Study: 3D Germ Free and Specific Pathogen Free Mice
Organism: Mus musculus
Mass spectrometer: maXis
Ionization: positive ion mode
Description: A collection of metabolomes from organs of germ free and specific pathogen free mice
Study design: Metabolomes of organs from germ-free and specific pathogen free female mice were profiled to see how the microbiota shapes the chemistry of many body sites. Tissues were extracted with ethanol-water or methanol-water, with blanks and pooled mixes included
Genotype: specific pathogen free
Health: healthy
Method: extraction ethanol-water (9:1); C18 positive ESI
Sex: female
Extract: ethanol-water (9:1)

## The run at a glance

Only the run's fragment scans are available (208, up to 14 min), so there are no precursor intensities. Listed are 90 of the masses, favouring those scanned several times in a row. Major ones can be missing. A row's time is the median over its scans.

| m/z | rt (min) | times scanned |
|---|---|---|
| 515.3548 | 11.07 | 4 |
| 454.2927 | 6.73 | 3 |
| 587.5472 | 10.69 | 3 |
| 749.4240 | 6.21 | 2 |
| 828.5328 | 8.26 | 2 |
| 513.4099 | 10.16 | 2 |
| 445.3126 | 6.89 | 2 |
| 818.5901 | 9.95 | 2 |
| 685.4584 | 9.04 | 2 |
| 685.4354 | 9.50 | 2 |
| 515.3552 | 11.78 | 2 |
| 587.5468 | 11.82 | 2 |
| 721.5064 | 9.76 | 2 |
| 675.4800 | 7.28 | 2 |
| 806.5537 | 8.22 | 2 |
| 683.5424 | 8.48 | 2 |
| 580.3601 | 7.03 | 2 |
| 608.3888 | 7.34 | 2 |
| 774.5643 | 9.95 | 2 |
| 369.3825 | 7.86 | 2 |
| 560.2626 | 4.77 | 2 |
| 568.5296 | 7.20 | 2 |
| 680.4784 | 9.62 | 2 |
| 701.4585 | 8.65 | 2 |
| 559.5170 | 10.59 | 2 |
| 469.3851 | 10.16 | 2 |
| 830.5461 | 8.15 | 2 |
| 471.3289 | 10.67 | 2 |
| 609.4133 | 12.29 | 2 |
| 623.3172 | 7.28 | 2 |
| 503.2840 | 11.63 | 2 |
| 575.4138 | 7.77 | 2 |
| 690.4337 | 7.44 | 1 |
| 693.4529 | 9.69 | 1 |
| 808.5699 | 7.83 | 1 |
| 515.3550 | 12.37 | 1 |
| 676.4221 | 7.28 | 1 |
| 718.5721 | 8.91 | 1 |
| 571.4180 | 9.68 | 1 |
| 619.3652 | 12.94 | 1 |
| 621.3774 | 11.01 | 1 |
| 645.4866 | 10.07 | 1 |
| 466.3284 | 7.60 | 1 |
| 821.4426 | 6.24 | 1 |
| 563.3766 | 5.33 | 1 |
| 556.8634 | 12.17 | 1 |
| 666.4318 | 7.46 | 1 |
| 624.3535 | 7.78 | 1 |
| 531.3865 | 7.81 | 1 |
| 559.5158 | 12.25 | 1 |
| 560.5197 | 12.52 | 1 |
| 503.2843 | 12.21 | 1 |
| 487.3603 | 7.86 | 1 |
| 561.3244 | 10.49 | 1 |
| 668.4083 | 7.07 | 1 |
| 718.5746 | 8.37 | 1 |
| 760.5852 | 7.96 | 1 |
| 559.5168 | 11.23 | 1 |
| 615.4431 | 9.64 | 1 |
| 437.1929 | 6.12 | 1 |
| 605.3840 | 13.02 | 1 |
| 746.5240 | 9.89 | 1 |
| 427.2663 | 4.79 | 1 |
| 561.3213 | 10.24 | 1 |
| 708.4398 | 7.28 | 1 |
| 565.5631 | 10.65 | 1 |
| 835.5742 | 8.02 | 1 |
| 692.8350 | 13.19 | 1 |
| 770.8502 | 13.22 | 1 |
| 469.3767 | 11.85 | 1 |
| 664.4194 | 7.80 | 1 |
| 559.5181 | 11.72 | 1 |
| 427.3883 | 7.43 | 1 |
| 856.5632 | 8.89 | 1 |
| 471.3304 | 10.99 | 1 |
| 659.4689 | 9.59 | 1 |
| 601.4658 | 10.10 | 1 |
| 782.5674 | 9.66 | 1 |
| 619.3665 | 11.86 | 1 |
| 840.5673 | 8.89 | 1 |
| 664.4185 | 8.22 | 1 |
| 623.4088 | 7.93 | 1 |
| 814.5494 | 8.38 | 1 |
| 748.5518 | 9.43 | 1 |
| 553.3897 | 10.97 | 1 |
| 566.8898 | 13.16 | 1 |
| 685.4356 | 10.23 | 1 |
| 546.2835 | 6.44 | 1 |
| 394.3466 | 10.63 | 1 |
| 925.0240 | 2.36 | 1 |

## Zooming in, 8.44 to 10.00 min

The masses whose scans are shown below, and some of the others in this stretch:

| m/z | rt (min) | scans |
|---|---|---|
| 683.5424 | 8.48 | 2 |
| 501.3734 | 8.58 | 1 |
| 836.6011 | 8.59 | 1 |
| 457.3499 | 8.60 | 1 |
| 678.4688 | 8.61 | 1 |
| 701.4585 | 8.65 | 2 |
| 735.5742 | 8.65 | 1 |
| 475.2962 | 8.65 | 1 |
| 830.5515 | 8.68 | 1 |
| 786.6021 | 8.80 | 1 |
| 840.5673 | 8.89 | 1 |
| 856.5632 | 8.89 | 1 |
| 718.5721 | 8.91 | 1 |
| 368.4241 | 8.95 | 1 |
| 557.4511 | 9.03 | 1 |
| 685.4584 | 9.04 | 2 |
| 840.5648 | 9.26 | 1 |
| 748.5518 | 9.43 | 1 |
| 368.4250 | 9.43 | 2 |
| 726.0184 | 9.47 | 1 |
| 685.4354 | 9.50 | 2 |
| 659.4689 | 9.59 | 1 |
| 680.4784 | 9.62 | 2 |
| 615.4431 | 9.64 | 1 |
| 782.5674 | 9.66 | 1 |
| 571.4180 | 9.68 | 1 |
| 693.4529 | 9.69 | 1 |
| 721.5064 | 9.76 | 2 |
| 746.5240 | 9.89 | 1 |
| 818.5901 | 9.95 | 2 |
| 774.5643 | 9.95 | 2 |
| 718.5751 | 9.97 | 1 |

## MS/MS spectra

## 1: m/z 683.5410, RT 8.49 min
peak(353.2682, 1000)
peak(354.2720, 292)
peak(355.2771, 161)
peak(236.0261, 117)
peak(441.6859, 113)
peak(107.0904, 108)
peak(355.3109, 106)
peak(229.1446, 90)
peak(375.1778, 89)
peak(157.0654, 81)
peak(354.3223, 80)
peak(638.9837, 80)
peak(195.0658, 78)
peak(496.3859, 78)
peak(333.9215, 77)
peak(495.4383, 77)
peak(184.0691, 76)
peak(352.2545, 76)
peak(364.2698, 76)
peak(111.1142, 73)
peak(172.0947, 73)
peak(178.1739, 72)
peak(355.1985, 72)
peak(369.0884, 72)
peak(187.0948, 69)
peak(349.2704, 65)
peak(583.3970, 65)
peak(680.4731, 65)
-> Ion formula C38H76NaO8+; adduct and structure open. A better scan would help confirm this. (p = 0.93).
Peak formulas, by exact mass: m/z 349.2704 C20H38NaO3+; m/z 229.1446 C12H21O4+; m/z 195.0658 C10H11O4+; m/z 187.0948 C7H16NaO4+; m/z 157.0654 C11H9O+

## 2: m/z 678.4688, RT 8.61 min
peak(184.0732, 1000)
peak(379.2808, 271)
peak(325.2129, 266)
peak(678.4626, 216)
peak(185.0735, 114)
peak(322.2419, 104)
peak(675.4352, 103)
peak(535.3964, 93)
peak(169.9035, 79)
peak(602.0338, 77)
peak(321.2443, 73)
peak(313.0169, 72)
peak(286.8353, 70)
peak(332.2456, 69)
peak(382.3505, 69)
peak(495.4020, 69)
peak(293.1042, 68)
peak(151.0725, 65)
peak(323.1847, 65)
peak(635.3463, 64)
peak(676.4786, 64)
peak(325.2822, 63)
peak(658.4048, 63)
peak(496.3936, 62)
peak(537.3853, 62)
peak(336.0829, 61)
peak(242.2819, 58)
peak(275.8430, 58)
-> Ion formula probably C35H69NO9P+. (p = 0.60).
Peak formulas, by exact mass: m/z 678.4626 C35H69NO9P+ (precursor); m/z 535.3964 C32H55O6+; m/z 496.3936 C29H55NO3P+; m/z 495.4020 C30H55O5+; m/z 336.0829 C12H19NO8P+; m/z 325.2129 C15H34O5P+; m/z 323.1847 C18H27O5+

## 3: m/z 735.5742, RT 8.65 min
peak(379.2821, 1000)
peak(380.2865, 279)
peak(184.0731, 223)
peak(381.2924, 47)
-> Ion formula C42H80NaO8+; adduct and structure open. (p = 0.95)

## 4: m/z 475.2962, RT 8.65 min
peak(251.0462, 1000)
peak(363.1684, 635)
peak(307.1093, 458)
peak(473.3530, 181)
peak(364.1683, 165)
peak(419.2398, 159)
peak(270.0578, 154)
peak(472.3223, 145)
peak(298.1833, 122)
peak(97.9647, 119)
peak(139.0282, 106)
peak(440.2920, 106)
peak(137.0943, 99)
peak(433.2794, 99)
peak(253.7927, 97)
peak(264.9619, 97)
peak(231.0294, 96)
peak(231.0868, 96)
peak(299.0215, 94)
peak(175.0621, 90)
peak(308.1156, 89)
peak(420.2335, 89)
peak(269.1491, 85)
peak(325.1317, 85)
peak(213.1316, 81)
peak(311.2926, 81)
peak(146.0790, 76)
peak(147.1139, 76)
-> Ion formula probably C28H44O4P+.

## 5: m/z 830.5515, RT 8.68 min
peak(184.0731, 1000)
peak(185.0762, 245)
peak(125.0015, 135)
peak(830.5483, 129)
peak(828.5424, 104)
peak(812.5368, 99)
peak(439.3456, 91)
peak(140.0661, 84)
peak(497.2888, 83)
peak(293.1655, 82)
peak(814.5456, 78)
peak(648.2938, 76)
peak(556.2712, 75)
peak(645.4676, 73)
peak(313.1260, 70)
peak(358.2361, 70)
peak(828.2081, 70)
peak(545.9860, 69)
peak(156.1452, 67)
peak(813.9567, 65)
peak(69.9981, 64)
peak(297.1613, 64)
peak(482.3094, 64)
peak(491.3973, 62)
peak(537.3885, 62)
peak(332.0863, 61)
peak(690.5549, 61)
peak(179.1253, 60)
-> Ion C44H81NO11P+, likely [M+H]+ of C44H80NO11P; structure open. (p = 0.75).
Peak formulas, by exact mass: m/z 645.4676 C32H70O10P+; m/z 537.3885 C28H58O7P+; m/z 497.2888 C23H46O9P+; m/z 482.3094 C26H44NO7+; m/z 297.1613 C16H26O3P+

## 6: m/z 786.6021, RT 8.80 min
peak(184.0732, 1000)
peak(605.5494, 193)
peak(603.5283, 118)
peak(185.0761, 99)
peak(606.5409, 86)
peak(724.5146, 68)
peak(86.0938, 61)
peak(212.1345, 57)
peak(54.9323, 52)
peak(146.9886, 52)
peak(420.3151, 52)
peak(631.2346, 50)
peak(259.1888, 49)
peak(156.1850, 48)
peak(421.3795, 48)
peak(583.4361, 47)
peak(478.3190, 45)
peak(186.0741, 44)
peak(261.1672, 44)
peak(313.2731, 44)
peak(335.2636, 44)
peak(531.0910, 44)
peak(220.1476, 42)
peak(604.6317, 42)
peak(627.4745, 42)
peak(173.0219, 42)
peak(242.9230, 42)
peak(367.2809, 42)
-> PC 36:2, C44H84NO8P, [M+H]+; phosphatidylcholine by its class-specific fragments.
Peak formulas, by exact mass: m/z 627.4745 C36H68O6P+; m/z 605.5494 C39H73O4+; m/z 421.3795 C24H54O3P+; m/z 313.2731 C19H37O3+; m/z 259.1888 C14H27O4+; m/z 173.0219 C3H10O6P+

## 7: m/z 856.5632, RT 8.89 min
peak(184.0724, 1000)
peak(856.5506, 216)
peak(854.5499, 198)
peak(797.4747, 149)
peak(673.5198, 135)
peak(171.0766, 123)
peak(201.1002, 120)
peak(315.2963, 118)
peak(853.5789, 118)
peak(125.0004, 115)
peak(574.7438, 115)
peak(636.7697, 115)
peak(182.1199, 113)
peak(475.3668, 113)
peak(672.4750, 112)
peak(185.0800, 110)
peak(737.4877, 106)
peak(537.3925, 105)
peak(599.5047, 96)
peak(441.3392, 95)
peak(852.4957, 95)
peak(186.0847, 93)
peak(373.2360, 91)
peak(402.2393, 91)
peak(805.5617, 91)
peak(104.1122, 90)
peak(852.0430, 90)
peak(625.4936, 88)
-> Tentatively the lipid PC 38:5;O3 (C46H82NO11P, [M+H]+). A better scan would help confirm this. (p = 0.64).
Peak formulas, by exact mass: m/z 625.4936 C37H70O5P+; m/z 599.5047 C39H67O4+; m/z 537.3925 C28H58O7P+; m/z 475.3668 C29H49NO4+•; m/z 402.2393 C20H37NO5P+; m/z 185.0800 C9H13O4+; m/z 125.0004 C2H6O4P+

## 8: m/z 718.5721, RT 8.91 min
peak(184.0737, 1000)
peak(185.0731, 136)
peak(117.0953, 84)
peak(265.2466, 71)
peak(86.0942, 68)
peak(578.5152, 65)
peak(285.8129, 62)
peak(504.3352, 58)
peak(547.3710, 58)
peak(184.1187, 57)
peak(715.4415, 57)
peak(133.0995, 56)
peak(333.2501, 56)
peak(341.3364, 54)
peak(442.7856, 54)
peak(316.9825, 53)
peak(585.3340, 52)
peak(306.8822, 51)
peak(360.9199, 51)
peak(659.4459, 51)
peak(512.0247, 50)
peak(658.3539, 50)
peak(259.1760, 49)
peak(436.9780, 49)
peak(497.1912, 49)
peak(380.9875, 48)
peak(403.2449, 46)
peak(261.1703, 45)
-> [M+H]+ of PC O-32:1, C40H80NO7P (rule-based lipid annotation). Sum composition; the individual chains are not resolved.
Peak formulas, by exact mass: m/z 578.5152 C36H68NO4+

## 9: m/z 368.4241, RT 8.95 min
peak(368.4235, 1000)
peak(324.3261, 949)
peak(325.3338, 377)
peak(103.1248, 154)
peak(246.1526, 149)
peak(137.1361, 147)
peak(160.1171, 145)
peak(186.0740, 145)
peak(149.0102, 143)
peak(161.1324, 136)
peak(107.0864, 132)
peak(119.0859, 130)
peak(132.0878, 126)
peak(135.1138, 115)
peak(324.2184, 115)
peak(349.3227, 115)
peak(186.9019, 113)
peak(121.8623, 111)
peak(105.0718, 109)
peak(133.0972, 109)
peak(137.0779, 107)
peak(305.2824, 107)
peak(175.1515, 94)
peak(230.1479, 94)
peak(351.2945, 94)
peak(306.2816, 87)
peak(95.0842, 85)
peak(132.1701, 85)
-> Ion formula probably C25H54N+. A better scan would help confirm this. Some main peaks are unassigned, so the spectrum may be mixed.

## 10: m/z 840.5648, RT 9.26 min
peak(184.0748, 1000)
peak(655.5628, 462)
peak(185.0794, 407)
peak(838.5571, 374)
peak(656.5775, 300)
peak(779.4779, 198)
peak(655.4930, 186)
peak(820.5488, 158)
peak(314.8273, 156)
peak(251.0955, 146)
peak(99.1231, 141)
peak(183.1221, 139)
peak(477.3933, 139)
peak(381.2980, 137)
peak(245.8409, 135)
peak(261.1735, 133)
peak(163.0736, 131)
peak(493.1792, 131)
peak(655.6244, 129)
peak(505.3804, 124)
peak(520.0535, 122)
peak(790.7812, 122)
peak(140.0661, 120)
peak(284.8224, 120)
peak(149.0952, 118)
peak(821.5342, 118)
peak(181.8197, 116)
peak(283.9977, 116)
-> Ion formula probably C46H81NO10P+. The selected precursor is its M+2 isotope peak. (p = 0.56)

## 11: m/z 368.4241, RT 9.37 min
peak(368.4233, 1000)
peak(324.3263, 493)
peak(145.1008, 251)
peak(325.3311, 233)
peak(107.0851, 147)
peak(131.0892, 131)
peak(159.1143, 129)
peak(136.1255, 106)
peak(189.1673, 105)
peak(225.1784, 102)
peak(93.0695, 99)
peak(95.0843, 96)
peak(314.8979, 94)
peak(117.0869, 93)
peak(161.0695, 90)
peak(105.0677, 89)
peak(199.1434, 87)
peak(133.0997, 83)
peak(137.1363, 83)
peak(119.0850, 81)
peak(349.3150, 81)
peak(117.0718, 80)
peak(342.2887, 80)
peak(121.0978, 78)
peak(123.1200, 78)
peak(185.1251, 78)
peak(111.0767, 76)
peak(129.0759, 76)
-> Ion formula probably C25H54N+. A better scan would help confirm this.

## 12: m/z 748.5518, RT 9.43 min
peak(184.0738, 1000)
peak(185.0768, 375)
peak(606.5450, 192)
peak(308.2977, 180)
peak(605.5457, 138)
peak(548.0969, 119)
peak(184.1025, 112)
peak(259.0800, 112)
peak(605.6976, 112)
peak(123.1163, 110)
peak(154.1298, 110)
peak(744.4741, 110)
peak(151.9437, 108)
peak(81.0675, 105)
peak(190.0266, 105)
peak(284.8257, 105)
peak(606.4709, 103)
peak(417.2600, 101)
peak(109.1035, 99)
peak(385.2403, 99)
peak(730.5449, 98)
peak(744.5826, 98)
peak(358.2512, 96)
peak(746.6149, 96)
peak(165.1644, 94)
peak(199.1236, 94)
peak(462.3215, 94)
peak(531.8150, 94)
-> Small ions: 165.1644 C12H21+, 123.1163 C9H15+.

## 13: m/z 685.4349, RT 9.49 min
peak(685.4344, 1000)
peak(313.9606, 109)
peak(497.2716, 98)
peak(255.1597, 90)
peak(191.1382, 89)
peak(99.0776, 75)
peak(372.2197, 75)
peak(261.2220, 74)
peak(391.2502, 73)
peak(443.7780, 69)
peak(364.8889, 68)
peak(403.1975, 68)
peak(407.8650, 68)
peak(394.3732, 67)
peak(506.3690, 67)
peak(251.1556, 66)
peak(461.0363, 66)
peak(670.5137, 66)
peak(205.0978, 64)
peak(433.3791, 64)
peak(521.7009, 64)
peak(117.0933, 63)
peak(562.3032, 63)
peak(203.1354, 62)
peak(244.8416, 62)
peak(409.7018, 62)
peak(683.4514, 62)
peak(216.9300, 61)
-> Ion formula C42H63NaO4P+; adduct and structure open. This ion alone may not settle the call.

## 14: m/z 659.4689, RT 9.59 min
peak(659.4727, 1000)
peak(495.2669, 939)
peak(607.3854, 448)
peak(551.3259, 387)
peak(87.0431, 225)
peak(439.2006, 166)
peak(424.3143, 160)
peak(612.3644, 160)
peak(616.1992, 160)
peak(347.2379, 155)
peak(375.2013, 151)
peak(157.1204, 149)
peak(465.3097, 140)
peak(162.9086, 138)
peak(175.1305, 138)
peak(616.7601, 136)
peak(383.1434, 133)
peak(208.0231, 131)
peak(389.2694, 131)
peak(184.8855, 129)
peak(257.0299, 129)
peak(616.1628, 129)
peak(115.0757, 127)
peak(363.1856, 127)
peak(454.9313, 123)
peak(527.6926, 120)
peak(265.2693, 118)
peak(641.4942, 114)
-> Ion formula probably C34H68NaO10+. This ion alone may not settle the call. Some main peaks are unassigned, so the spectrum may be mixed.

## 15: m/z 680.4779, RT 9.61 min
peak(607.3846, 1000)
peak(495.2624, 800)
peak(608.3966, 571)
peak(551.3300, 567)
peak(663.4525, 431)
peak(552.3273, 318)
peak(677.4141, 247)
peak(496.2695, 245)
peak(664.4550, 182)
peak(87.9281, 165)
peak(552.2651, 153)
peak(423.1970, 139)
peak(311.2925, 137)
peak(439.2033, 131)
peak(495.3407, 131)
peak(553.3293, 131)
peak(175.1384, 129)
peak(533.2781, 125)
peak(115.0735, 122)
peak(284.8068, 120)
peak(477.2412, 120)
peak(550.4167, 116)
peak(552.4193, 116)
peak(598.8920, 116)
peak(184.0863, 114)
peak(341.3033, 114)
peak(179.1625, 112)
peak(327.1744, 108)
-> Ion formula probably C42H67NO4P+.

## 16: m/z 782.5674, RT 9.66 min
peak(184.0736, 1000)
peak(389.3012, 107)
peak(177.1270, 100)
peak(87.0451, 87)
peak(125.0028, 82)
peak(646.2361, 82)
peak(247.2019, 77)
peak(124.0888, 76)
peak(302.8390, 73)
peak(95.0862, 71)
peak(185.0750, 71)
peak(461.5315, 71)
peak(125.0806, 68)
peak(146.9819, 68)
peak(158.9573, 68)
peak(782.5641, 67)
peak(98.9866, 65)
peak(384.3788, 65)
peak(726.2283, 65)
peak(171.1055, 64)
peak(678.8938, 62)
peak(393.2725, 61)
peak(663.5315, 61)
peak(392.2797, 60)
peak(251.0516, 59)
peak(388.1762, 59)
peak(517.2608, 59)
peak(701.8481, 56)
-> Ion C44H81NO8P+, likely [M+H]+ of C44H80NO8P; structure open. (p = 0.80).
Peak formulas, by exact mass: m/z 782.5641 C44H81NO8P+ (precursor); m/z 663.5315 C37H76O7P+; m/z 392.2797 C23H38NO4+; m/z 177.1270 C12H17O+; m/z 95.0862 C7H11+

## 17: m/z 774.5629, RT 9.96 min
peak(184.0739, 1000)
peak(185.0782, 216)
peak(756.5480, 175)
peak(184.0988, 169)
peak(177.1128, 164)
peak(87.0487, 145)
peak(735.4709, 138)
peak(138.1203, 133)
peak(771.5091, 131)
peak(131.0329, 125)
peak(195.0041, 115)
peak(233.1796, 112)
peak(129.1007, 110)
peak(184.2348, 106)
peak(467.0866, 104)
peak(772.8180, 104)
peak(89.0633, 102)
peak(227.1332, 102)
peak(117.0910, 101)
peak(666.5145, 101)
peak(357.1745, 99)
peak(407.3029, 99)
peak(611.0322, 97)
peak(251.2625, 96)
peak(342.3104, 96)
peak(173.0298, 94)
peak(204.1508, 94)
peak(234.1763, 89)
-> Ion C42H81NO9P+, likely [M+H]+ of C42H80NO9P; structure open.

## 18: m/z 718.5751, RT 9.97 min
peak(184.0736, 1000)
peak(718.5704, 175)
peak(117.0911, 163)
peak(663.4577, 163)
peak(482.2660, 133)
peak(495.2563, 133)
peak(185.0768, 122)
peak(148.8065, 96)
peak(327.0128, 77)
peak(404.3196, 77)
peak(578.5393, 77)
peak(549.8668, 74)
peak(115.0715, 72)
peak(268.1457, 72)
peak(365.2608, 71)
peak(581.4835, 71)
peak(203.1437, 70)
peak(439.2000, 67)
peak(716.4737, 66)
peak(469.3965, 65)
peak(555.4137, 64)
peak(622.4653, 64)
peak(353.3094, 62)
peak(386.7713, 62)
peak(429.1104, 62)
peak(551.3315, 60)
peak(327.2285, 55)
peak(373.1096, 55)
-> ether phosphatidylcholine; PC O-32:1; C40H80NO7P; [M+H]+. Only the total of carbons and double bonds is known.
Peak formulas, by exact mass: m/z 718.5704 C40H81NO7P+ (precursor); m/z 327.2285 C15H36O5P+; m/z 203.1437 C14H19O+; m/z 117.0911 C6H13O2+

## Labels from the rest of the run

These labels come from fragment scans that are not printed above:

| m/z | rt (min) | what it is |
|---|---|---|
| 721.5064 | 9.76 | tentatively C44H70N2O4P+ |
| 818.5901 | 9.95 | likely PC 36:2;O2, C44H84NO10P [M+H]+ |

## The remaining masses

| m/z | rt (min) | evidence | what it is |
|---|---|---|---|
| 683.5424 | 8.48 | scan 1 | probably C38H76NaO8+ |
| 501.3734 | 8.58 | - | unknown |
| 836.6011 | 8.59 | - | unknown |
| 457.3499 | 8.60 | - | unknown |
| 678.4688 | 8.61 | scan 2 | tentatively C35H69NO9P+ |
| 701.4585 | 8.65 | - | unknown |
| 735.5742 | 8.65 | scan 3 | C42H80NaO8+ |
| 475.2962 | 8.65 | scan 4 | tentatively C28H44O4P+ |
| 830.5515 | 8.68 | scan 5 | probably C44H80NO11P [M+H]+ |
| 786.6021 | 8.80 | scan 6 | PC 36:2, C44H84NO8P [M+H]+ |
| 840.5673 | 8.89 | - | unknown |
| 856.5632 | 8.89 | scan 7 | tentatively PC 38:5;O3, C46H82NO11P [M+H]+ |
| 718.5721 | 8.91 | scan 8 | PC O-32:1, C40H80NO7P [M+H]+ |
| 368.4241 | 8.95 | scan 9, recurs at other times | tentatively C25H54N+ (the spectrum may be mixed) (perhaps background, or a peak's tail) |
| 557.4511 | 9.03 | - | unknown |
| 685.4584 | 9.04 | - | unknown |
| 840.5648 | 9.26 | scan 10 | perhaps an isotope peak of C46H81NO10P+ |
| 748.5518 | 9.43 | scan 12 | unknown |
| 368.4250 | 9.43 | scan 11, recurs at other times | tentatively C25H54N+ (perhaps background, or a peak's tail) |
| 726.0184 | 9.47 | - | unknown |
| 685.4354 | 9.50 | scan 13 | probably C42H63NaO4P+ |
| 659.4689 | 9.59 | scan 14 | tentatively C34H68NaO10+ (the spectrum may be mixed) |
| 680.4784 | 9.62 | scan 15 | tentatively C42H67NO4P+ |
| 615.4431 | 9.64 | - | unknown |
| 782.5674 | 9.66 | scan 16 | probably C44H80NO8P [M+H]+ |
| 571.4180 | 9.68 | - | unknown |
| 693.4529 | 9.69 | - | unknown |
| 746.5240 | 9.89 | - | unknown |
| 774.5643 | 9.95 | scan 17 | probably C42H80NO9P [M+H]+ |
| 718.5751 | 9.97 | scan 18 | PC O-32:1, C40H80NO7P [M+H]+ |